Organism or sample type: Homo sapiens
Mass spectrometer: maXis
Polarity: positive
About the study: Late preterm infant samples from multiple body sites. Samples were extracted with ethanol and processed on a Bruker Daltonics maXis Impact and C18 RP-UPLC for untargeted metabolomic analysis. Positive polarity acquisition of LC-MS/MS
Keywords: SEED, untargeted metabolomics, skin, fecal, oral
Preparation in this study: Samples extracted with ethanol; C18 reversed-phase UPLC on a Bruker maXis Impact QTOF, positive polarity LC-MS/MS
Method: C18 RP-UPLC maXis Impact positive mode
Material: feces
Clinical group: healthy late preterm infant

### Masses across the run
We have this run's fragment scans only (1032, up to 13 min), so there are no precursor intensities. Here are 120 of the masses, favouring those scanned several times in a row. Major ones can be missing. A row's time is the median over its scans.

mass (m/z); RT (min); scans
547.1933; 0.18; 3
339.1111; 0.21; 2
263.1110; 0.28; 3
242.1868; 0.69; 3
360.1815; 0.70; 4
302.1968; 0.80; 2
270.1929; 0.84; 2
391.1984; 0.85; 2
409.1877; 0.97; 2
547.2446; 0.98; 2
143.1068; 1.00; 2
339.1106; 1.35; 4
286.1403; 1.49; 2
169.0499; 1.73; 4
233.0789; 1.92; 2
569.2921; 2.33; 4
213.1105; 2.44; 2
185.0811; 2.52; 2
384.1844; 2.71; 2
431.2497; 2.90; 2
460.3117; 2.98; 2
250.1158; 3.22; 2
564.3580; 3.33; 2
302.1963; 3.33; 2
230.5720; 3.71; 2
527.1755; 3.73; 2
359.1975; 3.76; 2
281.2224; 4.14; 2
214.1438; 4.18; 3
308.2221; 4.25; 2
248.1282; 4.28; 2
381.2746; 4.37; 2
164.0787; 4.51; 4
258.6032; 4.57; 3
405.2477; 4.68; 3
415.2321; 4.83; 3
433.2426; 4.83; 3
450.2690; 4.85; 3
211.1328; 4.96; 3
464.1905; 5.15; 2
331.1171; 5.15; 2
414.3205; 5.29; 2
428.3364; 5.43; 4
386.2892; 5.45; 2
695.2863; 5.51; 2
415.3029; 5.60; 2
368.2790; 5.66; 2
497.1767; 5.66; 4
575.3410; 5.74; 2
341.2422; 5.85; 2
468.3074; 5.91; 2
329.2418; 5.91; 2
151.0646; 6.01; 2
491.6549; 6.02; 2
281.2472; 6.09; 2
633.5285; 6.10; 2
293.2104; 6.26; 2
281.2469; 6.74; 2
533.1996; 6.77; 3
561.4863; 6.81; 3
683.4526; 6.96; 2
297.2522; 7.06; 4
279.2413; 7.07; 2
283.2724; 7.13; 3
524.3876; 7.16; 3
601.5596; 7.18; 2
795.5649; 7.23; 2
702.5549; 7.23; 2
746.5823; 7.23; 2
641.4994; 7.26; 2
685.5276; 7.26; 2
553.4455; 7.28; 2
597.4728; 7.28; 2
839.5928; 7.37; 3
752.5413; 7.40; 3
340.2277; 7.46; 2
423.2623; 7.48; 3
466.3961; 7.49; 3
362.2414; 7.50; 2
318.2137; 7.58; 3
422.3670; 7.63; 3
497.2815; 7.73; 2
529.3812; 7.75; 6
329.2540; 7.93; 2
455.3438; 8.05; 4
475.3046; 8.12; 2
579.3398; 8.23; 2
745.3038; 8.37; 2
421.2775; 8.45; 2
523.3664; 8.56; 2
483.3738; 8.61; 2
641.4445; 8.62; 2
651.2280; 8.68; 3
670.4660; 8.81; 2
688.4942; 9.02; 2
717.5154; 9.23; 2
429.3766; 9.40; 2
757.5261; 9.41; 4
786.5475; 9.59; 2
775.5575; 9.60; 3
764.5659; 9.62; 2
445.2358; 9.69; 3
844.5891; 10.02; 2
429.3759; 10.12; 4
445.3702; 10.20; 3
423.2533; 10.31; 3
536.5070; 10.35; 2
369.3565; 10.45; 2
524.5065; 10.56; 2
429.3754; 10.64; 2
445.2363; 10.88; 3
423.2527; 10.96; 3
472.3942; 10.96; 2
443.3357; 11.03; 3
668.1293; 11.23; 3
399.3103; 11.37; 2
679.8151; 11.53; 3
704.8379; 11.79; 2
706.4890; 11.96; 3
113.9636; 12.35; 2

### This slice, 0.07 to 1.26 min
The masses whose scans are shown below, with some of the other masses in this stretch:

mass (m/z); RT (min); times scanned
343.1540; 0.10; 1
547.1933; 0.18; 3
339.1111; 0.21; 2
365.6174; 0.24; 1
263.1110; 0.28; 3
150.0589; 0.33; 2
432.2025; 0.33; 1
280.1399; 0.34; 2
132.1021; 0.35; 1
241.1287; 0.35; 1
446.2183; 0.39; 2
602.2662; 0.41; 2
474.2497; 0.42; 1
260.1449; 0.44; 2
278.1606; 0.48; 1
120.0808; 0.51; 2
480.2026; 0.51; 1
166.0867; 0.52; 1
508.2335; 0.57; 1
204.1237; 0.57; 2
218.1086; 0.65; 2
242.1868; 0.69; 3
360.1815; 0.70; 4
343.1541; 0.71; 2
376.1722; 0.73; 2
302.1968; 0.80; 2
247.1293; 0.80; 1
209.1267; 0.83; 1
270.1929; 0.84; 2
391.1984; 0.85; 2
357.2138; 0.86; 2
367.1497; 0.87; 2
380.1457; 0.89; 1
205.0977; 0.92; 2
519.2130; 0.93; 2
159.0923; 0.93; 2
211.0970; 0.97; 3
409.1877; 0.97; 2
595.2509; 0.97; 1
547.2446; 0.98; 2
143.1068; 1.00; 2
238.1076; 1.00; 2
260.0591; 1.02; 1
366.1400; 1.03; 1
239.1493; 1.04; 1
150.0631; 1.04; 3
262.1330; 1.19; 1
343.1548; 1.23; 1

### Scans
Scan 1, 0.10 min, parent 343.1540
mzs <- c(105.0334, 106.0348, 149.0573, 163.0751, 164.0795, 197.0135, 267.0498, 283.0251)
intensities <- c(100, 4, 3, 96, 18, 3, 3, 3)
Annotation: Tentatively Di(propylene glycol) dibenzoate, CC(COCC(C)OC(=O)c1ccccc1)OC(=O)c1ccccc1 (C20H22O5, [M+H]+). Likely class: Benzene and substituted derivatives.
Fragment ions: 105.0334 C7H5O+; 163.0751 C10H11O2+
Chance of each structure for C20H22O5 [M+H]+: Di(propylene glycol) dibenzoate, CC(COCC(C)OC(=O)c1ccccc1)OC(=O)c1ccccc1, p=61%; 2-(2-benzoyloxypropoxy)propyl benzoate, CC(COC(=O)c1ccccc1)OCC(C)OC(=O)c1ccccc1, p=11%; 3-(3-benzoyloxypropoxy)propyl benzoate, O=C(OCCCOCCCOC(=O)c1ccccc1)c1ccccc1, p=10%; 2-(1-benzoyloxypropan-2-yloxy)propyl benzoate, CC(COC(=O)c1ccccc1)OC(C)COC(=O)c1ccccc1, p=9%; something else, p=9%

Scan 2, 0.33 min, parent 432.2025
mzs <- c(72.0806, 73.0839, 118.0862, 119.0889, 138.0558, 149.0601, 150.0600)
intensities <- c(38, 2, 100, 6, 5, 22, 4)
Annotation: By mass alone: 118.0862 C5H12NO2+, 72.0806 C4H10N+.

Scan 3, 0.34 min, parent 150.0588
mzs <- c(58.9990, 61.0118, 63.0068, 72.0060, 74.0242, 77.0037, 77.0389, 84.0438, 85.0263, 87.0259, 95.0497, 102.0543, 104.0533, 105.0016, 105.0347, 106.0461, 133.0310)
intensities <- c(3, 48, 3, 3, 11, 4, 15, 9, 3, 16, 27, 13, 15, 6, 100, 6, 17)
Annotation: Ion formula C5H12NO2S+; adduct and structure open.

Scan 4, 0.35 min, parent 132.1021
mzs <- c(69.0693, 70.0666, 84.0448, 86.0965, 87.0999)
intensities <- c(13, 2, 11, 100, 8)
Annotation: [M+H]+ of C6H13NO2; a weak lead is Leucine, CC(C)CC(N)C(=O)O or something close to it. Likely class: Carboxylic acids and derivatives.
Fragment ions: 69.0693 C5H9+; 84.0448 C4H6NO+; 86.0965 C5H12N+

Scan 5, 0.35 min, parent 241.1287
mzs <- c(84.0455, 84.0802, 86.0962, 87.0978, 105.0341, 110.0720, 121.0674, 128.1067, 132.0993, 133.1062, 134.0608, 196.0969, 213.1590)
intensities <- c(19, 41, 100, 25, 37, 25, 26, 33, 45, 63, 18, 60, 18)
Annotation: Tentatively Anserine, Cn1cncc1CC(NC(=O)CCN)C(=O)O (C10H16N4O3, [M+H]+). This scan alone may not settle the call.
Fragment ions: 84.0455 C4H6NO+; 84.0802 C5H10N+; 86.0962 C5H12N+; 105.0341 C7H5O+; 110.0720 C5H8N3+; 128.1067 C7H14NO+; 134.0608 C8H8NO+
Chance of each structure for C10H16N4O3 [M+H]+: Anserine, Cn1cncc1CC(NC(=O)CCN)C(=O)O, p=70%; something else, p=30%

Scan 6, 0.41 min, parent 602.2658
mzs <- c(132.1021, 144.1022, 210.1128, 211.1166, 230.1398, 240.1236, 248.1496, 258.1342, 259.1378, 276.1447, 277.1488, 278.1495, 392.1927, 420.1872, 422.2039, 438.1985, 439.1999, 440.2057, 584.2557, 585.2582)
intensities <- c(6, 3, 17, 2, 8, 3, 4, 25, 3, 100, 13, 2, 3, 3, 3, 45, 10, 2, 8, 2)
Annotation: Likely formula C24H43NO16 ([M+H]+, ion C24H44NO16+).
Fragment ions: 132.1021 C6H14NO2+; 210.1128 C11H16NO3+; 230.1398 C11H20NO4+; 258.1342 C12H20NO5+; 276.1447 C12H22NO6+; 438.1985 C18H32NO11+; 584.2557 C24H42NO15+

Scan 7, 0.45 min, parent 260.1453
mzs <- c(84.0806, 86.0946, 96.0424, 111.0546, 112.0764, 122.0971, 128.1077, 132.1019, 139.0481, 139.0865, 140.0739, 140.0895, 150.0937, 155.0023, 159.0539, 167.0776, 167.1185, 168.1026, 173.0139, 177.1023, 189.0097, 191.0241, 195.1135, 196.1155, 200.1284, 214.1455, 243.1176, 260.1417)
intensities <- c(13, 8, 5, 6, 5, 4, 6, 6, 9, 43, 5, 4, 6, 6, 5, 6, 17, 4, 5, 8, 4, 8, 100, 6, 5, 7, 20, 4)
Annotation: Likely formula C11H21N3O2S ([M+H]+, ion C11H22N3O2S+).
Fragment ions: 84.0806 C5H10N+; 111.0546 C5H7N2O+; 112.0764 C6H10NO+; 128.1077 C7H14NO+; 132.1019 C6H14NO2+; 139.0865 C7H11N2O+; 150.0937 C6H16NOS+; 167.1185 C9H15N2O+; 177.1023 C10H13N2O+; 195.1135 C10H15N2O2+; 243.1176 C11H19N2O2S+; 260.1417 precursor

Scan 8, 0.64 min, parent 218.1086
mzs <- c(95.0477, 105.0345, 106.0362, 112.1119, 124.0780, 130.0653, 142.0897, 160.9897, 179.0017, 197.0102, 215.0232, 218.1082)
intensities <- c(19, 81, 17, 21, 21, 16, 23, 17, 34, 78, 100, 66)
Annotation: No confident match or formula.

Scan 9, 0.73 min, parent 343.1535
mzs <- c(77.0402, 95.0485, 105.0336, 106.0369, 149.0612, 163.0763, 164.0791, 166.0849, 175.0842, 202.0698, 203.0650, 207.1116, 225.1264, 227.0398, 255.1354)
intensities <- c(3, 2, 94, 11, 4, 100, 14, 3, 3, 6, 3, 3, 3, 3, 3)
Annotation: Tentatively Di(propylene glycol) dibenzoate, CC(COCC(C)OC(=O)c1ccccc1)OC(=O)c1ccccc1 (C20H22O5, [M+H]+). Likely class: Benzene and substituted derivatives.
Fragment ions: 105.0336 C7H5O+; 163.0763 C10H11O2+
Chance of each structure for C20H22O5 [M+H]+: Di(propylene glycol) dibenzoate, CC(COCC(C)OC(=O)c1ccccc1)OC(=O)c1ccccc1, p=60%; 2-(2-benzoyloxypropoxy)propyl benzoate, CC(COC(=O)c1ccccc1)OCC(C)OC(=O)c1ccccc1, p=11%; 3-(3-benzoyloxypropoxy)propyl benzoate, O=C(OCCCOCCCOC(=O)c1ccccc1)c1ccccc1, p=10%; 2-(1-benzoyloxypropan-2-yloxy)propyl benzoate, CC(COC(=O)c1ccccc1)OC(C)COC(=O)c1ccccc1, p=9%; something else, p=10%

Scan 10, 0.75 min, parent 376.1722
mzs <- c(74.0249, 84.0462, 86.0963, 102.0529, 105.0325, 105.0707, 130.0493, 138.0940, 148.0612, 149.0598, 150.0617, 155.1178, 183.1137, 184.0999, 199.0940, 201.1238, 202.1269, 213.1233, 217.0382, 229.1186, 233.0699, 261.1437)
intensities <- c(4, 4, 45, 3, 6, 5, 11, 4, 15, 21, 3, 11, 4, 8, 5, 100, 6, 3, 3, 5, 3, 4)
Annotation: Likely formula C15H25N3O8 ([M+H]+, ion C15H26N3O8+).
Fragment ions: 86.0963 C5H12N+; 105.0325 C7H5O+; 105.0707 C8H9+; 130.0493 C5H8NO3+; 148.0612 C5H10NO4+; 149.0598 C9H9O2+; 155.1178 C8H15N2O+; 183.1137 C9H15N2O2+; 199.0940 C5H15N2O6+; 201.1238 C9H17N2O3+; 229.1186 C10H17N2O4+
Chance of each structure for C15H25N3O8 [M+H]+: Asp-Ile-Glu, CCC(C)C(NC(=O)C(N)CC(=O)O)C(=O)NC(CCC(=O)O)C(=O)O, p=11%; Asp-Leu-Glu, CC(C)CC(NC(=O)C(N)CC(=O)O)C(=O)NC(CCC(=O)O)C(=O)O, p=9%; CC(C)CC(NC(=O)CC(N)C(=O)O)C(=O)NC(CCC(=O)O)C(=O)O (in silico), p=4%; something else, p=76%

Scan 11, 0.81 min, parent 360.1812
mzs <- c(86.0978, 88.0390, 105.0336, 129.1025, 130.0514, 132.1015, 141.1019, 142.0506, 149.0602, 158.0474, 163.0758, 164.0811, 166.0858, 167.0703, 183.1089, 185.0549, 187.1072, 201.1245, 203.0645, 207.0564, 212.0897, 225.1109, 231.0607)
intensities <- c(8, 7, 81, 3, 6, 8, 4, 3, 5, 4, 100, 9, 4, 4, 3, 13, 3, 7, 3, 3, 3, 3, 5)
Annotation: Tentatively Di(propylene glycol) dibenzoate, CC(COCC(C)OC(=O)c1ccccc1)OC(=O)c1ccccc1 (C20H22O5, [M+NH4]+). Likely class: Benzene and substituted derivatives.
Fragment ions: 105.0336 C7H5O+; 149.0602 C9H9O2+; 163.0758 C10H11O2+
Chance of each structure for C20H22O5 [M+NH4]+: Di(propylene glycol) dibenzoate, CC(COCC(C)OC(=O)c1ccccc1)OC(=O)c1ccccc1, p=60%; 2-(2-benzoyloxypropoxy)propyl benzoate, CC(COC(=O)c1ccccc1)OCC(C)OC(=O)c1ccccc1, p=14%; 2-(1-benzoyloxypropan-2-yloxy)propyl benzoate, CC(COC(=O)c1ccccc1)OC(C)COC(=O)c1ccccc1, p=6%; 3-(3-benzoyloxypropoxy)propyl benzoate, O=C(OCCCOCCCOC(=O)c1ccccc1)c1ccccc1, p=4%; something else, p=16%

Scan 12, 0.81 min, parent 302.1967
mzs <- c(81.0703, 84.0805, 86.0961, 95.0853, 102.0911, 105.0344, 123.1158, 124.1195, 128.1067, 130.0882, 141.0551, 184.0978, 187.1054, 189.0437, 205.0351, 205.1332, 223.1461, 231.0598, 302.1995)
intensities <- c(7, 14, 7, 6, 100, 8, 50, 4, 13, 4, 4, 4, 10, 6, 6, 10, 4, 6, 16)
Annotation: Tentatively CC1(C)CC(OC(=O)CCC(=O)O)CC(C)(C)N1CCO (C15H27NO5, [M+H]+). This scan alone may not settle the call.
Fragment ions: 81.0703 C6H9+; 84.0805 C5H10N+; 86.0961 C5H12N+; 95.0853 C7H11+; 102.0911 C5H12NO+; 105.0344 C7H5O+; 123.1158 C9H15+; 128.1067 C7H14NO+; 141.0551 C7H9O3+; 184.0978 C9H14NO3+; 302.1995 precursor
Chance of each structure for C15H27NO5 [M+H]+: CC1(C)CC(OC(=O)CCC(=O)O)CC(C)(C)N1CCO, p=60%; CC1(C)CC(O)CC(C)(C)N1CCOC(=O)CCC(=O)O, p=4%; CCON1C(C)(C)CC(OC(=O)CCC(=O)O)CC1(C)C, p=3%; CC(O)N1C(C)(C)CC(OC(=O)CCC(=O)O)CC1(C)C, p=3%; something else, p=30%

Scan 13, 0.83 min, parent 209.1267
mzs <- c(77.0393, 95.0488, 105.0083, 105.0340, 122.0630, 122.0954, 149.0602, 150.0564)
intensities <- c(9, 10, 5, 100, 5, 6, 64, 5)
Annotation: Formula candidates: C11H17N2O2+ 0.29.

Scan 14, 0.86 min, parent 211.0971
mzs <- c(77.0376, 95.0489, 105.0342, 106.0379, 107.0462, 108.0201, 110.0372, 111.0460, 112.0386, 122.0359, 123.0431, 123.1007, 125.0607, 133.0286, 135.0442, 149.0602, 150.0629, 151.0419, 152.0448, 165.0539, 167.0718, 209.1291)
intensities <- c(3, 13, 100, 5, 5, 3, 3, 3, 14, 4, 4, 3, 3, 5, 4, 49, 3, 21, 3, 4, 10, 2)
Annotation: [M+H]+ of C11H14O4; a weak lead is 2-(2-Hydroxyethoxy)ethyl benzoate, O=C(OCCOCCO)c1ccccc1 or something close to it. Likely class: Benzene and substituted derivatives.
Fragment ions: 95.0489 C6H7O+; 105.0342 C7H5O+; 133.0286 C8H5O2+; 149.0602 C9H9O2+; 167.0718 C9H11O3+
Chance of each structure for C11H14O4 [M+H]+: 2-(2-Hydroxyethoxy)ethyl benzoate, O=C(OCCOCCO)c1ccccc1, p=39%; something else, p=61%

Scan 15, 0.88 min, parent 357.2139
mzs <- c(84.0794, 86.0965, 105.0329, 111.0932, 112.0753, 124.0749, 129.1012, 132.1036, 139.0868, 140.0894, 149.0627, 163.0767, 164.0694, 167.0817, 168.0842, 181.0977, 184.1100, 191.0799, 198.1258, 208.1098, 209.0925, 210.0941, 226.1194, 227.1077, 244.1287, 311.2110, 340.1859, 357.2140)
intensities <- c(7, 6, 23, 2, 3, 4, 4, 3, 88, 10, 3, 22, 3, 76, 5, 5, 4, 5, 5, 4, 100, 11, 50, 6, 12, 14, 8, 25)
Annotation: Best ion formula, uncertain: C16H29N4O5+.
Fragment ions: 84.0794 C5H10N+; 86.0965 C5H12N+; 105.0329 C7H5O+; 129.1012 C6H13N2O+; 139.0868 C7H11N2O+; 163.0767 C10H11O2+; 167.0817 C8H11N2O2+; 181.0977 C9H13N2O2+; 191.0799 C10H11N2O2+; 209.0925 C10H13N2O3+; 226.1194 C10H16N3O3+; 244.1287 C10H18N3O4+; 340.1859 C16H26N3O5+; 357.2140 precursor

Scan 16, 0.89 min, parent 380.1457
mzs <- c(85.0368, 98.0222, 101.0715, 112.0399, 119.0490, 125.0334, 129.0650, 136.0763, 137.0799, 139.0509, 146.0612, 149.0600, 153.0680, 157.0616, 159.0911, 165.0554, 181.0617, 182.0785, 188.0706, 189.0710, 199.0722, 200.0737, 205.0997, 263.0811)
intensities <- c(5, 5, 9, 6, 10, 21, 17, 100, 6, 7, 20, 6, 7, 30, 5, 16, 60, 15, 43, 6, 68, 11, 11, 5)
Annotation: By mass alone: 112.0399 C5H6NO2+, 101.0715 C4H9N2O+. Formula candidates: C17H22N3O7+ 0.41.

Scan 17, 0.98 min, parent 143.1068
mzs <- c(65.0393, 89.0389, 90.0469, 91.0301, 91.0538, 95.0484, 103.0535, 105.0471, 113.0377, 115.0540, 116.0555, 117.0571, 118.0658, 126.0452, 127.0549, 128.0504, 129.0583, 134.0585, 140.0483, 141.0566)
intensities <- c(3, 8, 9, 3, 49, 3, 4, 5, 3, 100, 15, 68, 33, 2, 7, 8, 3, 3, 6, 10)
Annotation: Best ion formula, uncertain: C8H15O2+. Some main peaks are unassigned, so the spectrum may be mixed.

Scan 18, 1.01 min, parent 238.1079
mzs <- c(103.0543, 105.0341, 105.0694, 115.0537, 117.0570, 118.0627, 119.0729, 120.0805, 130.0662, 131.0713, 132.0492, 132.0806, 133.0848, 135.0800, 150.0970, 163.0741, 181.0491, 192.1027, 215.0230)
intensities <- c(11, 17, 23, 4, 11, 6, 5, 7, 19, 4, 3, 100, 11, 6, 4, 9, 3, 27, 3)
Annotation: [M+H]+ of C12H15NO4; a weak lead is 2-[(2-methoxyacetyl)amino]-3-phenylpropanoic acid, COCC(=O)NC(Cc1ccccc1)C(=O)O or something close to it. Likely class: Carboxylic acids and derivatives.
Fragment ions: 103.0543 C8H7+; 105.0341 C7H5O+; 105.0694 C8H9+; 115.0537 C9H7+; 120.0805 C8H10N+; 130.0662 C9H8N+; 132.0806 C9H10N+; 135.0800 C9H11O+; 163.0741 C10H11O2+; 192.1027 C11H14NO2+
Chance of each structure for C12H15NO4 [M+H]+: 2-[(2-methoxyacetyl)amino]-3-phenylpropanoic acid, COCC(=O)NC(Cc1ccccc1)C(=O)O, p=34%; N-lactoyl-phenylalanine, CC(O)C(=O)NC(Cc1ccccc1)C(=O)O, p=5%; something else, p=61%

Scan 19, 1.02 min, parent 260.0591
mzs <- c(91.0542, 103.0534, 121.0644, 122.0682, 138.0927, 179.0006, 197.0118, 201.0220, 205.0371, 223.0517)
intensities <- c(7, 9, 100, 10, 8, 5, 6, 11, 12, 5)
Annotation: By mass alone: 138.0927 C8H12NO+, 91.0542 C7H7+.

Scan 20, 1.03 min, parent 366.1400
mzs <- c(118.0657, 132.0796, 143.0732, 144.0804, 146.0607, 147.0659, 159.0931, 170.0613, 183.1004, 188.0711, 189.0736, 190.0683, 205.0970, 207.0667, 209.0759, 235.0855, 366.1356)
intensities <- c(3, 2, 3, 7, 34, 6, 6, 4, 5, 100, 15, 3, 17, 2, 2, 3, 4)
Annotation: Unassigned.

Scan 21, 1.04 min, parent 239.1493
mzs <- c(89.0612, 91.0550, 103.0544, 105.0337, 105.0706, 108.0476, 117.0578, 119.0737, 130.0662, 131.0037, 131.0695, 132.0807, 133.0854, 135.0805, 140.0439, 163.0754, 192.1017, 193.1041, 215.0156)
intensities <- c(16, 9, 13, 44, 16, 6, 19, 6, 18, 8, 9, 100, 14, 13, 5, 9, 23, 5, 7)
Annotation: Best ion formula, uncertain: C10H23O6+. This ion alone may not settle the call. Some main peaks are unassigned, so the spectrum may be mixed.

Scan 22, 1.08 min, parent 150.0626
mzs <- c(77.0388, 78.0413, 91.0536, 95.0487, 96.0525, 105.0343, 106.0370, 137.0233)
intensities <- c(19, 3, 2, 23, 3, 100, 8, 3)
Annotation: Ion formula C9H9O2+; adduct and structure open. What was isolated is the M+1 isotope of that ion.

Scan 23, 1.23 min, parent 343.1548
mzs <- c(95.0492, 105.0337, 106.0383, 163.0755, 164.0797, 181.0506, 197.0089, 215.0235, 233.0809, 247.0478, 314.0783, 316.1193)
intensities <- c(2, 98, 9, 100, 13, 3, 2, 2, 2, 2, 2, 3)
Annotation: Tentatively Di(propylene glycol) dibenzoate, CC(COCC(C)OC(=O)c1ccccc1)OC(=O)c1ccccc1 (C20H22O5, [M+H]+). Likely class: Benzene and substituted derivatives.
Fragment ions: 105.0337 C7H5O+; 163.0755 C10H11O2+
Chance of each structure for C20H22O5 [M+H]+: Di(propylene glycol) dibenzoate, CC(COCC(C)OC(=O)c1ccccc1)OC(=O)c1ccccc1, p=60%; 2-(2-benzoyloxypropoxy)propyl benzoate, CC(COC(=O)c1ccccc1)OCC(C)OC(=O)c1ccccc1, p=11%; 3-(3-benzoyloxypropoxy)propyl benzoate, O=C(OCCCOCCCOC(=O)c1ccccc1)c1ccccc1, p=10%; 2-(1-benzoyloxypropan-2-yloxy)propyl benzoate, CC(COC(=O)c1ccccc1)OC(C)COC(=O)c1ccccc1, p=9%; something else, p=10%

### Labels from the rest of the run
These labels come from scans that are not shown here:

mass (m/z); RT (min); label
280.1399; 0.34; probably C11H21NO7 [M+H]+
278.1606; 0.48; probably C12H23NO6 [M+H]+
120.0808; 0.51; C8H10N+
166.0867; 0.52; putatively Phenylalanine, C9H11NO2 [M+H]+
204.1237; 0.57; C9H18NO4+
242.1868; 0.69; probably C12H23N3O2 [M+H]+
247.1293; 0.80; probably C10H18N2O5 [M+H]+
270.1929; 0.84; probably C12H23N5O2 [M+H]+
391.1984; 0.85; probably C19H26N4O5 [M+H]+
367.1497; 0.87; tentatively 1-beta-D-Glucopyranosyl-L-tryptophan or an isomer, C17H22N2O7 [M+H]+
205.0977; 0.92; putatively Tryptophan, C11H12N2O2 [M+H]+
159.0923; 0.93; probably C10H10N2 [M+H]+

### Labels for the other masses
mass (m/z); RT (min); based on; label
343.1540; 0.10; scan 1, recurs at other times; tentatively Di(propylene glycol) dibenzoate, C20H22O5 [M+H]+, usually a lab contaminant (perhaps background, or a peak's tail)
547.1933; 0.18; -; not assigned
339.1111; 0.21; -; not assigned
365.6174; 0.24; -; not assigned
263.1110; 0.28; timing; probably [M+Na]+ of the molecule that gives 241.1287 (tentatively Anserine)
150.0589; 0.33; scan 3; probably C5H12NO2S+
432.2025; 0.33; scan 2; not assigned
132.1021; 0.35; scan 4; tentatively Leucine or an isomer, C6H13NO2 [M+H]+
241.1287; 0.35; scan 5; tentatively Anserine, C10H16N4O3 [M+H]+
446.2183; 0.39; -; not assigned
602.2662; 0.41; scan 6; probably C24H43NO16 [M+H]+
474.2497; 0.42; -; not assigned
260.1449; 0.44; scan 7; probably C11H21N3O2S [M+H]+
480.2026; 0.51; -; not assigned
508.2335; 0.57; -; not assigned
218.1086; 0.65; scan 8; not assigned
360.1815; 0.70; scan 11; tentatively Di(propylene glycol) dibenzoate, C20H22O5 [M+NH4]+, usually a lab contaminant
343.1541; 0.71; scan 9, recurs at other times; tentatively Di(propylene glycol) dibenzoate, C20H22O5 [M+H]+, usually a lab contaminant (perhaps background, or a peak's tail)
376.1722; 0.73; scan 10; probably C15H25N3O8 [M+H]+
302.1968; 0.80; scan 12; tentatively CC1(C)CC(OC(=O)CCC(=O)O)CC(C)(C)N1CCO, C15H27NO5 [M+H]+, usually a lab contaminant
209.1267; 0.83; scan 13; not assigned
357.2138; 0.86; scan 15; tentatively C16H29N4O5+
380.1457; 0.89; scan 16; not assigned
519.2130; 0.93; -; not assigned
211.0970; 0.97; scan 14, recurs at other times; tentatively 2-(2-Hydroxyethoxy)ethyl benzoate or an isomer, C11H14O4 [M+H]+, usually a lab contaminant (perhaps background, or a peak's tail)
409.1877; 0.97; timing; probably [2M+H]+ of the molecule that gives 205.0977 (putatively Tryptophan)
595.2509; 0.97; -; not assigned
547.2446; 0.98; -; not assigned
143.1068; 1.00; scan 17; tentatively C8H15O2+ (the spectrum may be mixed)
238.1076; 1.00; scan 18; tentatively 2-[(2-methoxyacetyl)amino]-3-phenylpropanoic acid or an isomer, C12H15NO4 [M+H]+
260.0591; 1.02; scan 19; not assigned
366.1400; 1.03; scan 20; not assigned
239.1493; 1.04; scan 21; tentatively C10H23O6+ (the spectrum may be mixed)
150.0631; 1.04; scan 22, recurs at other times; perhaps an isotope peak of C9H9O2+ (perhaps background, or a peak's tail)
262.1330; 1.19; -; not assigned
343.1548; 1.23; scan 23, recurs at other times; tentatively Di(propylene glycol) dibenzoate, C20H22O5 [M+H]+, usually a lab contaminant (perhaps background, or a peak's tail)

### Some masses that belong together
- At 0.35 min, 2 masses probably come from one molecule, tentatively Anserine (C10H16N4O3): 241.1287 [M+H]+ and 263.1110 [M+Na]+.
- At 0.92 min, 2 masses probably come from one molecule, putatively Tryptophan (C11H12N2O2): 205.0977 [M+H]+ and 409.1877 [2M+H]+.